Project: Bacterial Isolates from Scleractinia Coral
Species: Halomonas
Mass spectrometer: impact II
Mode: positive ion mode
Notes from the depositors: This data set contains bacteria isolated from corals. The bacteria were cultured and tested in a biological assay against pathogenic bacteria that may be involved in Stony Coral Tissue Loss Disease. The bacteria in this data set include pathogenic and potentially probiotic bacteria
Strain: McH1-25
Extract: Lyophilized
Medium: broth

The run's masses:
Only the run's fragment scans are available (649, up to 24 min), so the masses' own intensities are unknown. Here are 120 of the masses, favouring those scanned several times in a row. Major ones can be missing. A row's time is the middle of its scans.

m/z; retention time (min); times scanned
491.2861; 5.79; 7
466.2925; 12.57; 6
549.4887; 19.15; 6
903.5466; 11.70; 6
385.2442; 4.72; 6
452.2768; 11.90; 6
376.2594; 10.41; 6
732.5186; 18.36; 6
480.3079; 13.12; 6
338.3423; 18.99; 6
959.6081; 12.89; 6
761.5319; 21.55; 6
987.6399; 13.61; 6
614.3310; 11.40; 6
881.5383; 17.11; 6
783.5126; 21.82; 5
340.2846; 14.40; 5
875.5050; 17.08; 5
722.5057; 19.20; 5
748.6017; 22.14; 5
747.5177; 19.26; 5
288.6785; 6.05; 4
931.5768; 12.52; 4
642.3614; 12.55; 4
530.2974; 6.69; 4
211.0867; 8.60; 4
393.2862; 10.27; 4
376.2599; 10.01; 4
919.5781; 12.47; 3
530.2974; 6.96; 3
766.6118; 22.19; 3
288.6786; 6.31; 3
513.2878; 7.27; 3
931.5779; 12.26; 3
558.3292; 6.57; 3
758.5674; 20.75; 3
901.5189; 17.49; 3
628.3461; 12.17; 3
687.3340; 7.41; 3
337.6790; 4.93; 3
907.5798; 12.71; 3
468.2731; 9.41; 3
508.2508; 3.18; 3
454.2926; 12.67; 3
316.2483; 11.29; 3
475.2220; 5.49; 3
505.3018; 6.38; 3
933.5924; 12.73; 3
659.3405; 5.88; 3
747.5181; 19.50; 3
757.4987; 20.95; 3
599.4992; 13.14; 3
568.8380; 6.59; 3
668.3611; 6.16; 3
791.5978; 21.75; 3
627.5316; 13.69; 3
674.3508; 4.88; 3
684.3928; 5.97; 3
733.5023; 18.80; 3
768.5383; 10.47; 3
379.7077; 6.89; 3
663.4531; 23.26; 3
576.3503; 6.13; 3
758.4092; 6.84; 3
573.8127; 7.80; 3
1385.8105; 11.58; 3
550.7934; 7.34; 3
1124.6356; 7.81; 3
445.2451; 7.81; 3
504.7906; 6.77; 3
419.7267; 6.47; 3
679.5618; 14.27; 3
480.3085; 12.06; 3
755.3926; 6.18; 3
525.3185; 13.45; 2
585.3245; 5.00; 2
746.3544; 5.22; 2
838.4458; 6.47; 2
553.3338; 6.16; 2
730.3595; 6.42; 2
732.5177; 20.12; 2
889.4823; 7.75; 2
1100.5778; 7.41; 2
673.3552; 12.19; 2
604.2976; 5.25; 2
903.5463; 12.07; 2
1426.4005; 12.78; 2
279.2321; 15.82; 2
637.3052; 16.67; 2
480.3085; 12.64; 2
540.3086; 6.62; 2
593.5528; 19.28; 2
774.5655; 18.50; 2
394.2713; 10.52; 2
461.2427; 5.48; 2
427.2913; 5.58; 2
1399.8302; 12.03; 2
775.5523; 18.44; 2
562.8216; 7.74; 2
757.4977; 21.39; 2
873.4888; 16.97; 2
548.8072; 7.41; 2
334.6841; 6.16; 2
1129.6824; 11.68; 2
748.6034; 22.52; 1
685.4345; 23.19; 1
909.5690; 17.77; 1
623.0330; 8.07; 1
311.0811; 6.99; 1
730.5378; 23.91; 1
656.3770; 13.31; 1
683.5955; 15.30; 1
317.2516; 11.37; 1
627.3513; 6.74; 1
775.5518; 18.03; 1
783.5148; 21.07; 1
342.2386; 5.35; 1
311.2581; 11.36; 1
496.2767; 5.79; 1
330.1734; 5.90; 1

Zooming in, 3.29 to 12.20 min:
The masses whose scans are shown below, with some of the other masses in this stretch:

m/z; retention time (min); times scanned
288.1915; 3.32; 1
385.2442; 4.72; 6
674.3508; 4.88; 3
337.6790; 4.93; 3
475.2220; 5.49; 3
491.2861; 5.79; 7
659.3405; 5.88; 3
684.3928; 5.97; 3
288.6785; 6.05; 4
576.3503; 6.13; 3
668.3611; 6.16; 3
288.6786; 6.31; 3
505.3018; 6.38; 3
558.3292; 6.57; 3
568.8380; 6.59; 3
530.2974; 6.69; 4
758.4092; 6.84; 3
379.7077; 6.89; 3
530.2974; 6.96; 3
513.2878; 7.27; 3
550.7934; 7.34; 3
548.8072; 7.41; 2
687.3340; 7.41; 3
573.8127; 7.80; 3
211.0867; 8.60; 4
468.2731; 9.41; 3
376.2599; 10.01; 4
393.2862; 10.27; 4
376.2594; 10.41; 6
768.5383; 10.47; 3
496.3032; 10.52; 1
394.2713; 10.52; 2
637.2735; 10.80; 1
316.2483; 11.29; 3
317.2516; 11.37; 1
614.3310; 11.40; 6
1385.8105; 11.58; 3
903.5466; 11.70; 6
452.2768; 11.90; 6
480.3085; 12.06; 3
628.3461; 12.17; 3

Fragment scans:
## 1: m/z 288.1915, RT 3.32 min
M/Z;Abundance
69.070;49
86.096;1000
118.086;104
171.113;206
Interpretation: [M+H]+ of C13H25N3O4; a weak lead is Ile-Gly-Val, CCC(C)C(N)C(=O)NCC(=O)NC(C(=O)O)C(C)C or something close to it. Likely class: Polypeptides.
Assigned peaks:
  171.113 C8H15N2O2+
  118.086 C5H12NO2+
  86.096 C5H12N+
  69.070 C5H9+

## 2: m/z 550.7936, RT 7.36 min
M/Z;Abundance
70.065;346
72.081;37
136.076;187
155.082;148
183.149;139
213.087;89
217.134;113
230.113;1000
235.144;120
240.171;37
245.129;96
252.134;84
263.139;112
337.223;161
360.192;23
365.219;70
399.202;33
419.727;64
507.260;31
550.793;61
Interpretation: Fragments with one fitting formula: 155.082 C7H11N2O2+, 136.076 C8H10NO+, 70.065 C4H8N+.

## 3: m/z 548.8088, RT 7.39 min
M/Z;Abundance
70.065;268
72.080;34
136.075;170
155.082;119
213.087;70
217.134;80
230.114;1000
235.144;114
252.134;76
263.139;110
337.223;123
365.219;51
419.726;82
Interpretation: Fragments with one fitting formula: 155.082 C7H11N2O2+, 136.075 C8H10NO+, 70.065 C4H8N+.

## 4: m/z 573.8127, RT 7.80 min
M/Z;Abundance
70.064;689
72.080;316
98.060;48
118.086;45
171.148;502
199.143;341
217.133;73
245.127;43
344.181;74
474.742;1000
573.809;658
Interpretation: Fragments with one fitting formula: 72.080 C4H10N+, 70.064 C4H8N+.

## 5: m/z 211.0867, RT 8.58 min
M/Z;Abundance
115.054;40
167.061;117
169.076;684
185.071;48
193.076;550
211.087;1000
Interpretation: [M+H]+ of C13H10N2O, probably 1-acetyl beta carboline, CC(=O)c1nccc2c1[nH]c1ccccc12.
Assigned peaks:
  211.087 C13H11N2O+ (precursor)
  193.076 C13H9N2+ (loss of H2O)
  185.071 C11H9N2O+ (loss of C2H2)
  169.076 C11H9N2+ (loss of C2H2O)
  115.054 C9H7+ (loss of C4H4N2O)
Candidates for C13H10N2O [M+H]+, with the chance of each:
  1-acetyl beta carboline, CC(=O)c1nccc2c1[nH]c1ccccc12: 74%
  1-(3H-benzo[e]benzimidazol-2-yl)ethanone, CC(=O)c1nc2c(ccc3ccccc32)[nH]1: 5%
  none of these: 21%

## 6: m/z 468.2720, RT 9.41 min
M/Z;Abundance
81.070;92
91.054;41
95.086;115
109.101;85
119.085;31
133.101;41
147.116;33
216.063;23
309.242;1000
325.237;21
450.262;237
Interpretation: A weak lead: LPE 16:1;O, C21H42NO8P, [M+H]+.
Assigned peaks:
  450.262 C21H41NO7P+ (loss of H2O)
  309.242 C19H33O3+
  133.101 C10H13+
  109.101 C8H13+
  95.086 C7H11+
  91.054 C7H7+
  81.070 C6H9+

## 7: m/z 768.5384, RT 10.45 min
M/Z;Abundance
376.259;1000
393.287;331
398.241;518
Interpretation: [2M+NH4]+ of C21H33N3O3; best candidate, uncertain: CC(C)(C)C(=O)Nc1cc(NC(=O)C(C)(C)C)cc(NC(=O)C(C)(C)C)c1. Another ion of the same compound would help confirm this.
Assigned peaks:
  376.259 C21H34N3O3+

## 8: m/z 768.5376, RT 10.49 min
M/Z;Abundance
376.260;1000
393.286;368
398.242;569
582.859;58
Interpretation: Tentative composition C42H70N7O6+. Another ion of the same compound would help confirm this.
Assigned peaks:
  398.242 C23H32N3O3+
  393.286 C21H37N4O3+

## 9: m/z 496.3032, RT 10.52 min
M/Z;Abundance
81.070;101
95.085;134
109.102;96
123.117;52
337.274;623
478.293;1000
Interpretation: Candidate ion formulas, none certain: C23H47NO8P+ 0.73; C28H43NNaO5+ 0.20. The first would be C23H46NO8P as [M+H]+. Assuming C23H47NO8P+: assigned ions: 478.293 C23H45NO7P+, 337.274 C21H37O3+, 123.117 C9H15+, 109.102 C8H13+, 95.085 C7H11+, 81.070 C6H9+. Neutral losses: H2O to 478.293.

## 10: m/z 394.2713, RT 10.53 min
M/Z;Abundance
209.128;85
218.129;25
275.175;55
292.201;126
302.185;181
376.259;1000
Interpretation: Likely formula C21H35N3O4 ([M+H]+, ion C21H36N3O4+).
Assigned peaks:
  376.259 C21H34N3O3+ (loss of H2O)
  292.201 C16H26N3O2+
  275.175 C16H23N2O2+
  209.128 C11H17N2O2+
Candidates for C21H35N3O4 [M+H]+, with the chance of each:
  CC(C)(C)C(=O)NCC1OC(Cc2cc(CN3CCCCC3)on2)CCC1O (in silico): 10%
  none of these: 90%

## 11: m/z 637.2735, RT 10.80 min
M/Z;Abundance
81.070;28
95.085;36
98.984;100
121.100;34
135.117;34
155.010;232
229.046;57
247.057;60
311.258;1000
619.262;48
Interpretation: Candidate ion formulas, none certain: C29H46KN2O11+ 0.14.

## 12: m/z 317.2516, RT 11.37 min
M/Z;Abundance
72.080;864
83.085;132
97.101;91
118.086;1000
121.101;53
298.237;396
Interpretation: The ion is C17H34NO4+. What was isolated is the M+1 isotope of that ion.

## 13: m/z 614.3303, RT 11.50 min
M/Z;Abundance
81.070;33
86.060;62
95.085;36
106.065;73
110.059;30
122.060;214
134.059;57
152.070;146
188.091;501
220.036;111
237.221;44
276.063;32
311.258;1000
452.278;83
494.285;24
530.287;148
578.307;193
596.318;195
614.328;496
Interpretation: Likely formula C27H52NO12P ([M+H]+, ion C27H53NO12P+). Likely class: Glycerophospholipids. This scan alone may not settle the call.
Assigned peaks:
  614.328 C27H53NO12P+ (precursor)
  596.318 C27H51NO11P+ (loss of H2O)
  578.307 C27H49NO10P+ (loss of 2 H2O)
  530.287 C26H45NO8P+
  452.278 C21H43NO7P+
  311.258 C19H35O3+
  237.221 C16H29O+
  220.036 C7H11NO5P+
  188.091 C8H14NO4+
  152.070 C8H10NO2+
  134.059 C8H8NO+
  122.060 C7H8NO+
  106.065 C7H8N+
  86.060 C4H8NO+
Candidates for C27H52NO12P [M+H]+, with the chance of each:
  CCCCCCC=CCCCCCCCC(=O)OCC(O)COP(=O)(O)OCCNCC1(O)OCC(O)C(O)C1O (in silico): 10%
  CCCCCCC=CCCCCCCCC(=O)OC(CO)COP(=O)(O)OCCNCC1(O)OCC(O)C(O)C1O (in silico): 5%
  none of these: 85%

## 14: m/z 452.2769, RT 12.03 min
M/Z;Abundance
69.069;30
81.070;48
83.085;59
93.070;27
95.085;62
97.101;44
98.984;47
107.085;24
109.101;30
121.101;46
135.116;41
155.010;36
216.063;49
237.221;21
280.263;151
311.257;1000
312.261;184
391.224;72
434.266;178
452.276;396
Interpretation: Level 3: LPE 16:1 | C21H42NO7P | [M+H]+.
Assigned peaks:
  452.276 C21H43NO7P+ (precursor)
  434.266 C21H41NO6P+ (loss of H2O)
  391.224 C19H36O6P+ (loss of C2H7NO)
  311.257 C19H35O3+
  280.263 C18H34NO+
  216.063 C5H15NO6P+
  135.116 C10H15+
  121.101 C9H13+
  98.984 H4O4P+
  97.101 C7H13+
  95.085 C7H11+
  83.085 C6H11+
  81.070 C6H9+

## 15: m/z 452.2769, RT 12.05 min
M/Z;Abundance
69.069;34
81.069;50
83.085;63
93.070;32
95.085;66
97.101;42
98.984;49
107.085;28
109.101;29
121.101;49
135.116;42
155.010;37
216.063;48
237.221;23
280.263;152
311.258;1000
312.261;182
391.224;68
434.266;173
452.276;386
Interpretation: Level 3: LPE 16:1 | C21H42NO7P | [M+H]+.
Assigned peaks:
  452.276 C21H43NO7P+ (precursor)
  434.266 C21H41NO6P+ (loss of H2O)
  391.224 C19H36O6P+ (loss of C2H7NO)
  311.258 C19H35O3+
  280.263 C18H34NO+
  216.063 C5H15NO6P+
  135.116 C10H15+
  121.101 C9H13+
  98.984 H4O4P+
  97.101 C7H13+
  95.085 C7H11+
  83.085 C6H11+
  81.069 C6H9+

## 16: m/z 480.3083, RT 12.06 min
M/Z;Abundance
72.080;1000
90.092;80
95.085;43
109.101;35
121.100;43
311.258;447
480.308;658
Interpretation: Candidate ion formulas, none certain: C23H47NO7P+ 0.80. Assuming C23H47NO7P+: peaks explained: 311.258 C19H35O3+, 121.100 C9H13+, 95.085 C7H11+, 90.092 C4H12NO+, 72.080 C4H10N+.

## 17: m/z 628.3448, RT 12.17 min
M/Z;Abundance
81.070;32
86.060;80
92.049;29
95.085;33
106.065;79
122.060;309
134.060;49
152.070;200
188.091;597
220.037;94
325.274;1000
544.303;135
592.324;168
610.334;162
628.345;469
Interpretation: Likely formula C28H54NO12P ([M+H]+, ion C28H55NO12P+).
Assigned peaks:
  628.345 C28H55NO12P+ (precursor)
  610.334 C28H53NO11P+ (loss of H2O)
  592.324 C28H51NO10P+ (loss of 2 H2O)
  544.303 C27H47NO8P+
  325.274 C20H37O3+
  220.037 C7H11NO5P+
  188.091 C8H14NO4+
  152.070 C8H10NO2+
  134.060 C8H8NO+
  122.060 C7H8NO+
  106.065 C7H8N+
  86.060 C4H8NO+
Candidates for C28H54NO12P [M+H]+, with the chance of each:
  CCCCCCCC=CCCCCCCCC(=O)OCC(O)COP(=O)(O)OCCNCC1(O)OCC(O)C(O)C1O (in silico): 9%
  CCCCCCCC=CCCCCCCCC(=O)OC(CO)COP(=O)(O)OCCNCC1(O)OCC(O)C(O)C1O (in silico): 4%
  none of these: 87%

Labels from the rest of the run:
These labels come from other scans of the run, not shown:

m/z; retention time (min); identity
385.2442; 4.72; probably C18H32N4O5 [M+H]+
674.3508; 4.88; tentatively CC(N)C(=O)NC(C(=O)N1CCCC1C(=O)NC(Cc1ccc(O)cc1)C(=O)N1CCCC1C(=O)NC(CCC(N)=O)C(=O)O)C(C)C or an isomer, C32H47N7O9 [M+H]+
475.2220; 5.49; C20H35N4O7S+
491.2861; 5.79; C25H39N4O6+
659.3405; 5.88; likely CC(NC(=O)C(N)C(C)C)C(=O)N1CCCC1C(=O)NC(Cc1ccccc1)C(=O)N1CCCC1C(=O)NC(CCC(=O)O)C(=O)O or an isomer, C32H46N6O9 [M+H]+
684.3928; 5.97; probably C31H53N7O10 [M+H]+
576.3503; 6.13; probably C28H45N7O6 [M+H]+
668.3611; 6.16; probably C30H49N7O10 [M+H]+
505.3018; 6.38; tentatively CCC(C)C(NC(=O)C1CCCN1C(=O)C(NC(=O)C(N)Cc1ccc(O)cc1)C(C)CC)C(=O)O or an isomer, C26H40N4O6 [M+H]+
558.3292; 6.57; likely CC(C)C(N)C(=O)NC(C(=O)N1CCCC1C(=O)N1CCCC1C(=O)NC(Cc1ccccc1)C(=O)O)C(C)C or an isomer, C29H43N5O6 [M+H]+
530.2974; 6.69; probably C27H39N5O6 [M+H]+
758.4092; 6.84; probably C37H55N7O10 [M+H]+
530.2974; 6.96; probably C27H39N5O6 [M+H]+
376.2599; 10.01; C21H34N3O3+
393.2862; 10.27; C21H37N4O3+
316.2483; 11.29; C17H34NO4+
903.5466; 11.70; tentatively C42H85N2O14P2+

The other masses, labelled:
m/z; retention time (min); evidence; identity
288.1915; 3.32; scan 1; tentatively Ile-Gly-Val or an isomer, C13H25N3O4 [M+H]+
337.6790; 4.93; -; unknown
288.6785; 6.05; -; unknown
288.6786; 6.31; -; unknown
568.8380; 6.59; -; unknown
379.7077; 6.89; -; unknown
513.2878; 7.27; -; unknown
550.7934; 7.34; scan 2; unknown
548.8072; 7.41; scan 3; unknown
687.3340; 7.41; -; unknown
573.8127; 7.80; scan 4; unknown
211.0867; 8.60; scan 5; likely 1-acetyl beta carboline, C13H10N2O [M+H]+
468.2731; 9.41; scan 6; tentatively LPE 16:1;O, C21H42NO8P [M+H]+
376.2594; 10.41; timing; probably [M+H]+ of the molecule that gives 768.5383 (C21H33N3O3), usually a lab contaminant
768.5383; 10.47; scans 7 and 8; tentatively CC(C)(C)C(=O)Nc1cc(NC(=O)C(C)(C)C)cc(NC(=O)C(C)(C)C)c1, C21H33N3O3 [2M+NH4]+, usually a lab contaminant
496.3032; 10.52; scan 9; unknown
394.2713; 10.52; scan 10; probably C21H35N3O4 [M+H]+
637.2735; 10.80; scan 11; unknown
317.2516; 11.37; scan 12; perhaps an isotope peak of C17H34NO4+
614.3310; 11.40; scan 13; probably C27H52NO12P [M+H]+
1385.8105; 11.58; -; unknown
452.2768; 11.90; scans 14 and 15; LPE 16:1, C21H42NO7P [M+H]+
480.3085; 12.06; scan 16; unknown
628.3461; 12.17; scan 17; probably C28H54NO12P [M+H]+

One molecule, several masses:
- At 10.47 min, 2 masses probably come from one molecule, tentatively CC(C)(C)C(=O)Nc1cc(NC(=O)C(C)(C)C)cc(NC(=O)C(C)(C)C)c1 (C21H33N3O3), usually a lab contaminant: 768.5383 [2M+NH4]+ and 376.2594 [M+H]+.